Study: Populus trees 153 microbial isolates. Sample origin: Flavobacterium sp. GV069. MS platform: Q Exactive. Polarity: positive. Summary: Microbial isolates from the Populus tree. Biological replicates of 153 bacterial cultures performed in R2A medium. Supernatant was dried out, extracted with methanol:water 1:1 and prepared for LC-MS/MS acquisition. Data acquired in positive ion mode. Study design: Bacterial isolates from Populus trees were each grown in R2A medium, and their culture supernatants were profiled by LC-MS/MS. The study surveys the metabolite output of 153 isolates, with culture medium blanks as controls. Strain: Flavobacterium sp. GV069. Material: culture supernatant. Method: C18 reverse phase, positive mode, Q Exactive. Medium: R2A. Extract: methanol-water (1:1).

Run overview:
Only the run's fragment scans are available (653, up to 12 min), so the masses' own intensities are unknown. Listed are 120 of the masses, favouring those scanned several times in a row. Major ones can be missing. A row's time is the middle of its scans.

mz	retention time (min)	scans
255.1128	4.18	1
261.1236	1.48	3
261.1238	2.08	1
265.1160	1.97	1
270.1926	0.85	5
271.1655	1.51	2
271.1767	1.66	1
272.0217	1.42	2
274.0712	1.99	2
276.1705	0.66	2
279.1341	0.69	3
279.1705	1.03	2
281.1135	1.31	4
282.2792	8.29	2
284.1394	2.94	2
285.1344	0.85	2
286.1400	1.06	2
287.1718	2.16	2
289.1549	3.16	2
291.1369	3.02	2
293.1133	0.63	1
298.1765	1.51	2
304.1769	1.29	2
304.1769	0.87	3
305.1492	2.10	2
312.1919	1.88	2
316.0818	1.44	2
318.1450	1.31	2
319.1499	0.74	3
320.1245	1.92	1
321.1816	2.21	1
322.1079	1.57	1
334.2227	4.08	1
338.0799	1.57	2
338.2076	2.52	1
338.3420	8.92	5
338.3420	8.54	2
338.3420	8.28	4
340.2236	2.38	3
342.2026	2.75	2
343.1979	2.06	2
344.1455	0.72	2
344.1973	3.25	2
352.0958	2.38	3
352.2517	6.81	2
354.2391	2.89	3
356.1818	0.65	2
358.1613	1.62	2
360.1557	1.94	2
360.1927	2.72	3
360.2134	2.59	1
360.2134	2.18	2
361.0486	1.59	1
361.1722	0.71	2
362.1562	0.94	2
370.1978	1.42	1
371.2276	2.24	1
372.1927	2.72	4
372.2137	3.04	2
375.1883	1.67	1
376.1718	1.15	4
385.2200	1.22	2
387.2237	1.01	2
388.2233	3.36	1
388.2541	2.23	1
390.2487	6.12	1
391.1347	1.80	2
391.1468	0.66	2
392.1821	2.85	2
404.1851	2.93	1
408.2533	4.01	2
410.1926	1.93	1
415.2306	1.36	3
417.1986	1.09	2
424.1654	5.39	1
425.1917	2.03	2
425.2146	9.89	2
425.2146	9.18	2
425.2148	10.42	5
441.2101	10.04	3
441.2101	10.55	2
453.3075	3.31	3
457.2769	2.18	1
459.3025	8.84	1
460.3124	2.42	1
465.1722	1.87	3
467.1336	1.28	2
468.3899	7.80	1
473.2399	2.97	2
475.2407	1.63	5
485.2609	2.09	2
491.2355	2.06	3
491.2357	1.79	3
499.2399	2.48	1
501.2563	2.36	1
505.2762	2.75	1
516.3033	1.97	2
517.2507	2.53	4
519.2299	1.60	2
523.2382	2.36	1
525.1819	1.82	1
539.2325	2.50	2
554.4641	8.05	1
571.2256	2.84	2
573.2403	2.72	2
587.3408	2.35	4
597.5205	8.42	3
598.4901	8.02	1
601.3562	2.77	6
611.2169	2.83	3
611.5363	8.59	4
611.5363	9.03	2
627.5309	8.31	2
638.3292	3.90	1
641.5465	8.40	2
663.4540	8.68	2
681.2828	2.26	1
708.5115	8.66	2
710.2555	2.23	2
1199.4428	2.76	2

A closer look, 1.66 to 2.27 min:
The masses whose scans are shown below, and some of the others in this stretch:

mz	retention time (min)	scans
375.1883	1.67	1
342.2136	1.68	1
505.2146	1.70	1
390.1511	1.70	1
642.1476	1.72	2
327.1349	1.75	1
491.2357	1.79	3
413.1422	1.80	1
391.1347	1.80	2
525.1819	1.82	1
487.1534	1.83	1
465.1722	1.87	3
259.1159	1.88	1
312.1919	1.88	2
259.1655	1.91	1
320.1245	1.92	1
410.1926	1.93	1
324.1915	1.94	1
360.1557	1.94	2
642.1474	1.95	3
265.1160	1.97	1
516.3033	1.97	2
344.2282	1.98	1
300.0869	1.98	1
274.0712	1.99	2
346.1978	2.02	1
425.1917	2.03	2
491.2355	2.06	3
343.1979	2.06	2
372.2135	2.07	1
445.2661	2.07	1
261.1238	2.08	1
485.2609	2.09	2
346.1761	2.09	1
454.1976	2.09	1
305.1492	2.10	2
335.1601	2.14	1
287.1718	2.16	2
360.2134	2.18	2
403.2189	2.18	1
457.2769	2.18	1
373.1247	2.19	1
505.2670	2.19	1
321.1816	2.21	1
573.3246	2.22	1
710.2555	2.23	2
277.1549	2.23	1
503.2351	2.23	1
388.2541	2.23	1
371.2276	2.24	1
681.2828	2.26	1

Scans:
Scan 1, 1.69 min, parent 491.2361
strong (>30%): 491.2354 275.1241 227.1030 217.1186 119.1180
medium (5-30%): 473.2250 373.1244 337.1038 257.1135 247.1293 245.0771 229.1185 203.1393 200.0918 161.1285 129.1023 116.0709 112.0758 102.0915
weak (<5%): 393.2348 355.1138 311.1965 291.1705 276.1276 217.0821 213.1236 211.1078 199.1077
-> Likely formula C20H34N4O10 ([M+H]+, ion C20H35N4O10+).
Peak formulas, by exact mass:
- 491.2354 C20H35N4O10+ precursor
- 473.2250 C20H33N4O9+ (H2O lost)
- 393.2348 C16H33N4O7+ (C4H2O3 lost)
- 373.1244 C15H21N2O9+
- 311.1965 C16H27N2O4+
- 291.1705 C16H23N2O3+
- 275.1241 C11H19N2O6+
- 257.1135 C11H17N2O5+
- 247.1293 C10H19N2O5+
- 245.0771 C9H13N2O6+
- 229.1185 C10H17N2O4+
- 227.1030 C10H15N2O4+
- 217.1186 C9H17N2O4+
- 217.0821 C8H13N2O5+
- 213.1236 C10H17N2O3+
- 211.1078 C10H15N2O3+
- 203.1393 C9H19N2O3+
- 200.0918 C9H14NO4+
- 199.1077 C9H15N2O3+
- 161.1285 C7H17N2O2+
- 129.1023 C6H13N2O+
- 119.1180 C5H15N2O+
- 116.0709 C5H10NO2+
- 112.0758 C6H10NO+
- 102.0915 C5H12NO+

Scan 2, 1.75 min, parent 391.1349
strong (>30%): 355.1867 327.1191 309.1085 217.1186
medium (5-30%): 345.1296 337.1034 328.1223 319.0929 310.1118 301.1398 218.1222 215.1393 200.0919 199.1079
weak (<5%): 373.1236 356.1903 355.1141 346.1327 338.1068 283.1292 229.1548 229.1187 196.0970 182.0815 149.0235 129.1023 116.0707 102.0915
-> Likely formula C15H22N2O10 ([M+H]+, ion C15H23N2O10+). Likely class: Carboxylic acids and derivatives.
Peak formulas, by exact mass:
- 355.1141 C15H19N2O8+ (2 H2O lost)
- 345.1296 C14H21N2O8+ (CH2O2 lost)
- 337.1034 C15H17N2O7+ (3 H2O lost)
- 327.1191 C14H19N2O7+ (CH2O2 + H2O lost)
- 319.0929 C15H15N2O6+
- 309.1085 C14H17N2O6+
- 301.1398 C13H21N2O6+ (C2H2O4 lost)
- 229.1187 C10H17N2O4+
- 217.1186 C9H17N2O4+
- 215.1393 C10H19N2O3+
- 200.0919 C9H14NO4+
- 199.1079 C9H15N2O3+
- 102.0915 C5H12NO+

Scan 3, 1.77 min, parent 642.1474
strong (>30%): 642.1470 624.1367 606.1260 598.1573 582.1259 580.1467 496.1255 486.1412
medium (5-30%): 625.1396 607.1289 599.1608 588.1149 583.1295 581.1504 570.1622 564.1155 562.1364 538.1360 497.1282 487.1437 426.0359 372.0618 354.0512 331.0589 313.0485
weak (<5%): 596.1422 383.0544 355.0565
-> Neutral losses: H2O to 624.1367, 2 H2O to 606.1260, CO2 to 598.1573, C2H4O2 to 582.1259. Formula: undetermined. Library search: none.

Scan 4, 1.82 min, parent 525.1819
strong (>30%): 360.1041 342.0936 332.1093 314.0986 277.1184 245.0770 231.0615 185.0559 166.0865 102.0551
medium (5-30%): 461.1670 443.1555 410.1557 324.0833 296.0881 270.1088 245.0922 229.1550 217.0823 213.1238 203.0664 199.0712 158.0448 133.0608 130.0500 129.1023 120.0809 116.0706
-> Neutral losses: CH2O2 + H2O to 461.1670. By mass alone: 166.0865 C9H12NO2+, 158.0448 C6H8NO4+, 130.0500 C5H8NO3+, 129.1023 C6H13N2O+, 120.0809 C8H10N+, 116.0706 C5H10NO2+, 102.0551 C4H8NO2+. Formula: undetermined. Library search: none.

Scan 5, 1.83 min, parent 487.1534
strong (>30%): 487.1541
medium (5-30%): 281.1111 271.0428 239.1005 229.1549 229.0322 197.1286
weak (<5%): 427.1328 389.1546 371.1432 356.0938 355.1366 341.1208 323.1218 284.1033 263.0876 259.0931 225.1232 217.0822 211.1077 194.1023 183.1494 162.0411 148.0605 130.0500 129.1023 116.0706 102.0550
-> Likely formula C18H28N2O12 ([M+Na]+, ion C18H28N2NaO12+). This ion alone may not settle the call.
Peak formulas, by exact mass:
- 487.1541 C18H28N2NaO12+ precursor
- 427.1328 C16H24N2NaO10+ (C2H4O2 lost)
- 389.1546 C14H26N2NaO9+ (C4H2O3 lost)
- 371.1432 C14H24N2NaO8+
- 355.1366 C15H24NaO8+
- 341.1208 C14H22NaO8+
- 323.1218 C13H20N2NaO6+
- 281.1111 C11H18N2NaO5+
- 271.0428 C9H12NaO8+
- 263.0876 C9H15N2O7+
- 259.0931 C10H15N2O6+
- 239.1005 C9H16N2NaO4+
- 229.1549 C11H21N2O3+
- 229.0322 C7H10NaO7+
- 225.1232 C11H17N2O3+
- 217.0822 C8H13N2O5+
- 211.1077 C10H15N2O3+
- 197.1286 C10H17N2O2+
- 194.1023 C7H16NO5+
- 183.1494 C10H19N2O+
- 148.0605 C5H10NO4+
- 130.0500 C5H8NO3+
- 129.1023 C6H13N2O+
- 116.0706 C5H10NO2+
- 102.0550 C4H8NO2+

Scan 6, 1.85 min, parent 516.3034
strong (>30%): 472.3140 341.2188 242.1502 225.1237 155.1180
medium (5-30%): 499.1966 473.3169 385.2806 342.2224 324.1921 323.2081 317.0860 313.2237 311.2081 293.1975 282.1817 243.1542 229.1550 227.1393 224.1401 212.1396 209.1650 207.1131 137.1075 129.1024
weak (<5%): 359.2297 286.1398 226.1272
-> Neutral losses: CO2 to 472.3140. By mass alone: 155.1180 C8H15N2O+, 137.1075 C8H13N2+, 129.1024 C6H13N2O+. Tentative formulas, best first: C23H42N5O8+, score 0.32. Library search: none.

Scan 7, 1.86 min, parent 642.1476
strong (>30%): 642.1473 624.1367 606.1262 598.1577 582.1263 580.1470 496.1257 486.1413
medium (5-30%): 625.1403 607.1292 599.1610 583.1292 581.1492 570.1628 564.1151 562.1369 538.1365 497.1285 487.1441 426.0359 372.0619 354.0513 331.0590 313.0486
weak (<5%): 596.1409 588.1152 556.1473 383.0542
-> Neutral losses: H2O to 624.1367, 2 H2O to 606.1262, CO2 to 598.1577, C2H4O2 to 582.1263. Formula: undetermined. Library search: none.

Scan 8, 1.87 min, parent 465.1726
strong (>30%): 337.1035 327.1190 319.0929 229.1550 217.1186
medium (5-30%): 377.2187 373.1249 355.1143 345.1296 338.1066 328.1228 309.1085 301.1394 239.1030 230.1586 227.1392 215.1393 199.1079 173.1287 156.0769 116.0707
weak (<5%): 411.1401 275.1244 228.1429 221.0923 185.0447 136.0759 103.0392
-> Comes out with scan 5, and the two masses fit one molecule, C18H28N2O12, as [M+Na]+ there and [M+H]+ here. The ion is then C18H29N2O12+.
Peak formulas, by exact mass:
- 411.1401 C18H23N2O9+ (3 H2O lost)
- 373.1249 C15H21N2O9+ (C3H8O3 lost)
- 355.1143 C15H19N2O8+
- 345.1296 C14H21N2O8+
- 337.1035 C15H17N2O7+
- 327.1190 C14H19N2O7+
- 319.0929 C15H15N2O6+
- 301.1394 C13H21N2O6+
- 275.1244 C11H19N2O6+
- 239.1030 C11H15N2O4+
- 229.1550 C11H21N2O3+
- 227.1392 C11H19N2O3+
- 221.0923 C11H13N2O3+
- 217.1186 C9H17N2O4+
- 215.1393 C10H19N2O3+
- 199.1079 C9H15N2O3+
- 185.0447 C8H9O5+
- 173.1287 C8H17N2O2+
- 136.0759 C8H10NO+
- 116.0707 C5H10NO2+
- 103.0392 C4H7O3+

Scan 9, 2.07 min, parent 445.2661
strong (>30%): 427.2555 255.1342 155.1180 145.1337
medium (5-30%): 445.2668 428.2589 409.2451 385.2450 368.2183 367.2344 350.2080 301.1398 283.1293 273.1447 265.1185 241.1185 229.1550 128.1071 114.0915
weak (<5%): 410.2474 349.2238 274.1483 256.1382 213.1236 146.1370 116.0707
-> Likely formula C20H36N4O7 ([M+H]+, ion C20H37N4O7+).
Peak formulas, by exact mass:
- 445.2668 C20H37N4O7+ precursor
- 427.2555 C20H35N4O6+ (H2O lost)
- 409.2451 C20H33N4O5+ (2 H2O lost)
- 385.2450 C18H33N4O5+ (C2H4O2 lost)
- 368.2183 C18H30N3O5+ (C2H7NO2 lost)
- 367.2344 C18H31N4O4+ (C2H6O3 lost)
- 350.2080 C18H28N3O4+
- 301.1398 C13H21N2O6+
- 283.1293 C13H19N2O5+
- 273.1447 C12H21N2O5+
- 255.1342 C12H19N2O4+
- 241.1185 C11H17N2O4+
- 229.1550 C11H21N2O3+
- 213.1236 C10H17N2O3+
- 155.1180 C8H15N2O+
- 145.1337 C7H17N2O+
- 128.1071 C7H14NO+
- 114.0915 C6H12NO+

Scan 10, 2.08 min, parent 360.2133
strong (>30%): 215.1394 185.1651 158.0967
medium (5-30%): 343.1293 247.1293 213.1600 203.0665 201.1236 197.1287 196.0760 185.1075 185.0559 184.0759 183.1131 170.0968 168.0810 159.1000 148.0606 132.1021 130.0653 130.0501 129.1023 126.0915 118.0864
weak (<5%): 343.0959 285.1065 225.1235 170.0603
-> Likely formula C16H29N3O6 ([M+H]+, ion C16H30N3O6+).
Peak formulas, by exact mass:
- 247.1293 C10H19N2O5+
- 225.1235 C11H17N2O3+
- 215.1394 C10H19N2O3+
- 213.1600 C11H21N2O2+
- 203.0665 C7H11N2O5+
- 201.1236 C9H17N2O3+
- 197.1287 C10H17N2O2+
- 196.0760 C13H10NO+
- 185.1651 C10H21N2O+
- 185.1075 C12H13N2+
- 185.0559 C7H9N2O4+
- 184.0759 C12H10NO+
- 183.1131 C9H15N2O2+
- 170.0968 C12H12N+
- 170.0603 C11H8NO+
- 168.0810 C12H10N+
- 158.0967 C11H12N+
- 148.0606 C5H10NO4+
- 132.1021 C6H14NO2+
- 130.0653 C9H8N+
- 130.0501 C5H8NO3+
- 129.1023 C6H13N2O+
- 126.0915 C7H12NO+
- 118.0864 C5H12NO2+

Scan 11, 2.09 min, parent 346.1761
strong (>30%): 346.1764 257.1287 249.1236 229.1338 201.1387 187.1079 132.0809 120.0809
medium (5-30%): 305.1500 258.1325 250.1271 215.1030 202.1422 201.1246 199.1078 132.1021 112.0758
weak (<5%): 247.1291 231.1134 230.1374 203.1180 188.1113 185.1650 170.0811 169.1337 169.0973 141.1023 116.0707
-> Ion formula probably C18H24N3O4+. This ion alone may not settle the call.
Peak formulas, by exact mass:
- 346.1764 C18H24N3O4+ precursor
- 305.1500 C16H21N2O4+ (C2H3N lost)
- 257.1287 C15H17N2O2+ (C3H7NO2 lost)
- 249.1236 C13H17N2O3+ (C5H7NO lost)
- 229.1338 C14H17N2O+
- 215.1030 C9H15N2O4+
- 201.1387 C13H17N2+
- 199.1078 C9H15N2O3+
- 187.1079 C8H15N2O3+
- 132.1021 C6H14NO2+
- 132.0809 C9H10N+
- 120.0809 C8H10N+
- 112.0758 C6H10NO+

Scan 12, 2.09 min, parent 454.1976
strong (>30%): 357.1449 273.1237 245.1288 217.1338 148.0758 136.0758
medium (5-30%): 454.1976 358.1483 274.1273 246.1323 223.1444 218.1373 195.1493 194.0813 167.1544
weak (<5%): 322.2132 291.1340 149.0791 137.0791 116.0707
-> Likely formula C24H27N3O6 ([M+H]+, ion C24H28N3O6+). Likely class: Carboxylic acids and derivatives.
Peak formulas, by exact mass:
- 454.1976 C24H28N3O6+ precursor
- 357.1449 C19H21N2O5+ (C5H7NO lost)
- 273.1237 C15H17N2O3+
- 245.1288 C14H17N2O2+
- 223.1444 C12H19N2O2+
- 217.1338 C13H17N2O+
- 195.1493 C11H19N2O+
- 194.0813 C10H12NO3+
- 167.1544 C10H19N2+
- 148.0758 C9H10NO+
- 136.0758 C8H10NO+

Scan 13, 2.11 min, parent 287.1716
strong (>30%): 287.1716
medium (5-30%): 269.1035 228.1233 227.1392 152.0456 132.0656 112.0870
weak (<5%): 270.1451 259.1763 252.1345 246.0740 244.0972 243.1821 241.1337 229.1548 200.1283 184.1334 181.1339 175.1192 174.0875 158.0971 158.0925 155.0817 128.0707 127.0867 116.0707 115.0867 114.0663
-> Composition C12H23N4O4+; not identified further. Likely class: Carboxylic acids and derivatives. May be an in-source fragment.
Peak formulas, by exact mass:
- 287.1716 C12H23N4O4+ precursor
- 270.1451 C12H20N3O4+ (NH3 lost)
- 259.1763 C11H23N4O3+ (CO lost)
- 252.1345 C12H18N3O3+ (H2O + NH3 lost)
- 243.1821 C11H23N4O2+ (CO2 lost)
- 229.1548 C11H21N2O3+ (CH2N2O lost)
- 228.1233 C11H18NO4+ (CH5N3 lost)
- 227.1392 C11H19N2O3+ (CH4N2O lost)
- 200.1283 C10H18NO3+ (C2H5N3O lost)
- 184.1334 C10H18NO2+
- 181.1339 C10H17N2O+
- 175.1192 C6H15N4O2+
- 174.0875 C6H12N3O3+
- 158.0971 C11H12N+
- 158.0925 C6H12N3O2+
- 155.0817 C7H11N2O2+
- 152.0456 C6H6N3O2+
- 132.0656 C5H10NO3+
- 128.0707 C6H10NO2+
- 127.0867 C6H11N2O+
- 116.0707 C5H10NO2+
- 115.0867 C5H11N2O+
- 114.0663 C4H8N3O+
- 112.0870 C5H10N3+

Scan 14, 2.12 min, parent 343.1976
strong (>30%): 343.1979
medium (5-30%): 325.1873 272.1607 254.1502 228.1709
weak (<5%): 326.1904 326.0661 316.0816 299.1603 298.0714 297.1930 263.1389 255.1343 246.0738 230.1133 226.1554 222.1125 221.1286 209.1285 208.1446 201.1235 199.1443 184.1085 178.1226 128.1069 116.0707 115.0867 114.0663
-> Ion formula probably C15H27N4O5+.
Peak formulas, by exact mass:
- 343.1979 C15H27N4O5+ precursor
- 325.1873 C15H25N4O4+ (H2O lost)
- 299.1603 C14H23N2O5+ (CH4N2 lost)
- 297.1930 C14H25N4O3+ (CH2O2 lost)
- 272.1607 C12H22N3O4+ (C3H5NO lost)
- 263.1389 C14H19N2O3+
- 255.1343 C12H19N2O4+ (C3H8N2O lost)
- 254.1502 C12H20N3O3+ (C3H7NO2 lost)
- 230.1133 C9H16N3O4+
- 228.1709 C11H22N3O2+
- 226.1554 C11H20N3O2+
- 222.1125 C12H16NO3+
- 221.1286 C12H17N2O2+
- 209.1285 C11H17N2O2+
- 208.1446 C11H18N3O+
- 201.1235 C9H17N2O3+
- 199.1443 C10H19N2O2+
- 184.1085 C8H14N3O2+
- 178.1226 C11H16NO+
- 128.1069 C7H14NO+
- 116.0707 C5H10NO2+
- 115.0867 C5H11N2O+
- 114.0663 C4H8N3O+

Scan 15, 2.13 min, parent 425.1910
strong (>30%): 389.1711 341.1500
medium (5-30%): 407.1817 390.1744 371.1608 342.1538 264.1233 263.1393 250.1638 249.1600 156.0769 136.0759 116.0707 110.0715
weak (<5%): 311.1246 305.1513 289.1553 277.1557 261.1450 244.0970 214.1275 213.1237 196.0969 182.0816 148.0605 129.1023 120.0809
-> Likely formula C20H28N2O8 ([M+H]+, ion C20H29N2O8+). Likely class: Carboxylic acids and derivatives.
Ranked candidates for C20H28N2O8 [M+H]+:
- O=C(O)C(Cc1ccccc1)NC(=O)C1CCCN1CC(=O)C(O)C(O)C(O)CO (in silico) (0.07)
- O=C(O)C(Cc1ccccc1)NC(=O)C1CCCN1CC1(O)OC(CO)C(O)C1O (in silico) (0.06)
- something else (0.87)
Peak formulas, by exact mass:
- 407.1817 C20H27N2O7+ (H2O lost)
- 389.1711 C20H25N2O6+ (2 H2O lost)
- 371.1608 C20H23N2O5+ (3 H2O lost)
- 341.1500 C19H21N2O4+
- 277.1557 C15H21N2O3+
- 264.1233 C14H18NO4+
- 263.1393 C14H19N2O3+
- 261.1450 C11H21N2O5+
- 249.1600 C14H21N2O2+
- 213.1237 C10H17N2O3+
- 136.0759 C8H10NO+
- 120.0809 C8H10N+
- 116.0707 C5H10NO2+

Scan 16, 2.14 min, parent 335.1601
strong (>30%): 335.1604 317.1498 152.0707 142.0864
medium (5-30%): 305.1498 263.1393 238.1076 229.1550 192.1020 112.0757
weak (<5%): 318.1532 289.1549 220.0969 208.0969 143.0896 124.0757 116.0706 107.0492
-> Likely formula C17H22N2O5 ([M+H]+, ion C17H23N2O5+). Likely class: Carboxylic acids and derivatives.
Peak formulas, by exact mass:
- 335.1604 C17H23N2O5+ precursor
- 317.1498 C17H21N2O4+ (H2O lost)
- 305.1498 C16H21N2O4+ (CH2O lost)
- 263.1393 C14H19N2O3+ (C3H4O2 lost)
- 238.1076 C12H16NO4+ (C5H7NO lost)
- 192.1020 C11H14NO2+
- 152.0707 C8H10NO2+
- 142.0864 C7H12NO2+
- 112.0757 C6H10NO+

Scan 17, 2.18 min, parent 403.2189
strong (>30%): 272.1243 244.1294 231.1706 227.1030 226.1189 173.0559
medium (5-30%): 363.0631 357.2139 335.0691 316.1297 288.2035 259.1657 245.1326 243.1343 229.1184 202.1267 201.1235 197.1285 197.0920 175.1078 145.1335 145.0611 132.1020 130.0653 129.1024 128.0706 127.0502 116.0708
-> Likely formula C17H30N4O7 ([M+H]+, ion C17H31N4O7+).
Ranked candidates for C17H30N4O7 [M+H]+:
- CCC(C)C(NC(=O)C(NC(=O)CNC(=O)C(N)CC(=O)O)C(C)C)C(=O)O (in silico) (0.05)
- CC(C)CC(NC(=O)C(NC(=O)CNC(=O)C(N)CC(=O)O)C(C)C)C(=O)O (in silico) (0.04)
- CCC(C)C(NC(=O)C(NC(=O)C(CC(=O)O)NC(=O)CN)C(C)C)C(=O)O (in silico) (0.03)
- CC(C)CC(NC(=O)C(NC(=O)C(CC(=O)O)NC(=O)CN)C(C)C)C(=O)O (in silico) (0.03)
- something else (0.85)
Peak formulas, by exact mass:
- 357.2139 C16H29N4O5+ (CH2O2 lost)
- 272.1243 C11H18N3O5+
- 259.1657 C12H23N2O4+
- 244.1294 C10H18N3O4+
- 243.1343 C11H19N2O4+
- 231.1706 C11H23N2O3+
- 229.1184 C10H17N2O4+
- 227.1030 C10H15N2O4+
- 226.1189 C10H16N3O3+
- 201.1235 C9H17N2O3+
- 197.1285 C10H17N2O2+
- 197.0920 C9H13N2O3+
- 175.1078 C7H15N2O3+
- 173.0559 C6H9N2O4+
- 145.1335 C7H17N2O+
- 145.0611 C5H9N2O3+
- 132.1020 C6H14NO2+
- 130.0653 C9H8N+
- 129.1024 C6H13N2O+
- 128.0706 C6H10NO2+
- 127.0502 C5H7N2O2+
- 116.0708 C5H10NO2+

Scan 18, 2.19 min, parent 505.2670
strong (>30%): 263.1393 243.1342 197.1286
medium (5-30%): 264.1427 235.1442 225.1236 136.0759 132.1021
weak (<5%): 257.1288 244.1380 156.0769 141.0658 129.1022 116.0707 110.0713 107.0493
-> Composition C25H37N4O7+; not identified further.
Peak formulas, by exact mass:
- 263.1393 C14H19N2O3+
- 243.1342 C11H19N2O4+
- 235.1442 C13H19N2O2+
- 225.1236 C11H17N2O3+
- 197.1286 C10H17N2O2+
- 136.0759 C8H10NO+
- 132.1021 C6H14NO2+

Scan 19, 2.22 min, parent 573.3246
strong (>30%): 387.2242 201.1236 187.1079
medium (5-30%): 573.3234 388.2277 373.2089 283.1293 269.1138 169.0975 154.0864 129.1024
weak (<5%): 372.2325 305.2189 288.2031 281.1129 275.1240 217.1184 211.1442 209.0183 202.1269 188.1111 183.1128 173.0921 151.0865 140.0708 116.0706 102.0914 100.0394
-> Tentative: 1,11,21-trihydroxy-1,6,11,16,21,26-hexazacyclohentriacontane-2,5,12,15,22,25-hexone (C25H44N6O9, [M+H]+), O=C1CCC(=O)N(O)CCCCCNC(=O)CCC(=O)N(O)CCCCNC(=O)CCC(=O)N(O)CCCCN1, or a close isomer. Compound class: Phenylpropanoids and polyketides / Macrolactams.
Peak formulas, by exact mass:
- 573.3234 C25H45N6O9+ precursor
- 387.2242 C17H31N4O6+
- 373.2089 C16H29N4O6+
- 305.2189 C13H29N4O4+
- 283.1293 C13H19N2O5+
- 269.1138 C12H17N2O5+
- 201.1236 C9H17N2O3+
- 187.1079 C8H15N2O3+
- 183.1128 C9H15N2O2+
- 169.0975 C8H13N2O2+
- 154.0864 C8H12NO2+
- 151.0865 C8H11N2O+
- 140.0708 C7H10NO2+
- 102.0914 C5H12NO+
- 100.0394 C4H6NO2+

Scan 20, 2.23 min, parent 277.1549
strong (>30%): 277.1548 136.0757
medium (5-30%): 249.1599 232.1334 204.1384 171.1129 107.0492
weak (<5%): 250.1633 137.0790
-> Composition C15H21N2O3+; not identified further. Likely class: Carboxylic acids and derivatives.
Peak formulas, by exact mass:
- 277.1548 C15H21N2O3+ precursor
- 249.1599 C14H21N2O2+ (CO lost)
- 232.1334 C14H18NO2+ (CH3NO lost)
- 204.1384 C13H18NO+ (C2H3NO2 lost)
- 171.1129 C8H15N2O2+
- 136.0757 C8H10NO+
- 107.0492 C7H7O+

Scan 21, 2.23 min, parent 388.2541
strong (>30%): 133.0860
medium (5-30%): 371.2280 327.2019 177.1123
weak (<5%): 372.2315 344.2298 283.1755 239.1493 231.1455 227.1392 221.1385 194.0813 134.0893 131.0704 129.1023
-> C16H34O9, seen as [M+NH4]+; assigned to Octaethylene glycol, OCCOCCOCCOCCOCCOCCOCCOCCO. Likely class: Organooxygen compounds.
Ranked candidates for C16H34O9 [M+NH4]+:
- Octaethylene glycol, OCCOCCOCCOCCOCCOCCOCCOCCO (0.91)
- something else (0.09)
Peak formulas, by exact mass:
- 371.2280 C16H35O9+ (NH3 lost)
- 327.2019 C14H31O8+ (*OCCOCCOCCOCCOCCOCCOCCO)
- 283.1755 C12H27O7+ (*OCCOCCOCCOCCOCCOCCO)
- 177.1123 C8H17O4+ (*CCOCCOCCOCCO)
- 133.0860 C6H13O3+ (*CCOCCOCCO)

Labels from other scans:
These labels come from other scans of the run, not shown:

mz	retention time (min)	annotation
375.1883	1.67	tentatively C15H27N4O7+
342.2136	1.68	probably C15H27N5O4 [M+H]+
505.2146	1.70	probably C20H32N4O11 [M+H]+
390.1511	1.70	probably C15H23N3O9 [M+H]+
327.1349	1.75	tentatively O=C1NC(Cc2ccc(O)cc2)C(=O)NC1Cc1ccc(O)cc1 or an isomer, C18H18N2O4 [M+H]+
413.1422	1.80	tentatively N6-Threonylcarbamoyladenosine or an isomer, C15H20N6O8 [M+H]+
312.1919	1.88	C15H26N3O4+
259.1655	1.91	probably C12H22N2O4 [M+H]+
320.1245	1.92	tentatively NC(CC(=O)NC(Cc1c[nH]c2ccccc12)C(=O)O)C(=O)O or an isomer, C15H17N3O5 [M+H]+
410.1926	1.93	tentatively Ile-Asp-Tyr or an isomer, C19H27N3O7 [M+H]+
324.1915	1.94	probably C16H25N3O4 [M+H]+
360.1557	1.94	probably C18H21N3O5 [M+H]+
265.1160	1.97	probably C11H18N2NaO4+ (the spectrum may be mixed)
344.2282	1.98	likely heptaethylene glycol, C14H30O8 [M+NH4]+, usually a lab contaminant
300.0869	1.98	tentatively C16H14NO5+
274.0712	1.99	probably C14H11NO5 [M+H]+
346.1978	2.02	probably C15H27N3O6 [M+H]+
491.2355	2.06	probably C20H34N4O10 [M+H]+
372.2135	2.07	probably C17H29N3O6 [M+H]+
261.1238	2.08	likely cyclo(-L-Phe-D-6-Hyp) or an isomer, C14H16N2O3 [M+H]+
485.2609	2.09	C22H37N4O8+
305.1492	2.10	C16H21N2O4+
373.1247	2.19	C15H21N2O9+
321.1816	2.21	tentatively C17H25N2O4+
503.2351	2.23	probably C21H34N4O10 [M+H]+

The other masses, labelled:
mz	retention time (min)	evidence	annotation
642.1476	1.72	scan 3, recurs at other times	unknown (perhaps background, or a peak's tail)
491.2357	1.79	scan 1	probably C20H34N4O10 [M+H]+
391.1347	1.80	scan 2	probably C15H22N2O10 [M+H]+
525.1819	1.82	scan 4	unknown
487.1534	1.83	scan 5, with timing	probably [M+Na]+ of the molecule that gives 465.1722 (C18H28N2O12)
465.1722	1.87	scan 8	probably C18H28N2O12 [M+H]+
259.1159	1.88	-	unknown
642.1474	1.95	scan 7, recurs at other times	unknown (perhaps background, or a peak's tail)
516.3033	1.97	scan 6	unknown
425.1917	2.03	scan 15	probably C20H28N2O8 [M+H]+
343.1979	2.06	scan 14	tentatively C15H27N4O5+
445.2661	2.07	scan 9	probably C20H36N4O7 [M+H]+
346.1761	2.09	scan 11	tentatively C18H24N3O4+
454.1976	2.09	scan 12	probably C24H27N3O6 [M+H]+
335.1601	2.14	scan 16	probably C17H22N2O5 [M+H]+
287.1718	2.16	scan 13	C12H23N4O4+
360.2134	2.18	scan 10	probably C16H29N3O6 [M+H]+
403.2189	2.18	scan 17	probably C17H30N4O7 [M+H]+
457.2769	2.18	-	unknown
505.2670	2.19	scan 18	C25H37N4O7+
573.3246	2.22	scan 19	tentatively 1,11,21-trihydroxy-1,6,11,16,21,26-hexazacyclohentriacontane-2,5,12,15,22,25-hexone or an isomer, C25H44N6O9 [M+H]+
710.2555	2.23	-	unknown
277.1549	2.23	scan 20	C15H21N2O3+
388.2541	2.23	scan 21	Octaethylene glycol, C16H34O9 [M+NH4]+, usually a lab contaminant
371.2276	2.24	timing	probably [M+H]+ of the molecule that gives 388.2541 (Octaethylene glycol), usually a lab contaminant
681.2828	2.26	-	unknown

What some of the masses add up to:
- At 1.87 min, 2 masses probably come from one molecule, C18H28N2O12: 465.1722 [M+H]+ and 487.1534 [M+Na]+.
- At 2.23 min, 2 masses probably come from one molecule, Octaethylene glycol (C16H34O9), usually a lab contaminant: 388.2541 [M+NH4]+ and 371.2276 [M+H]+.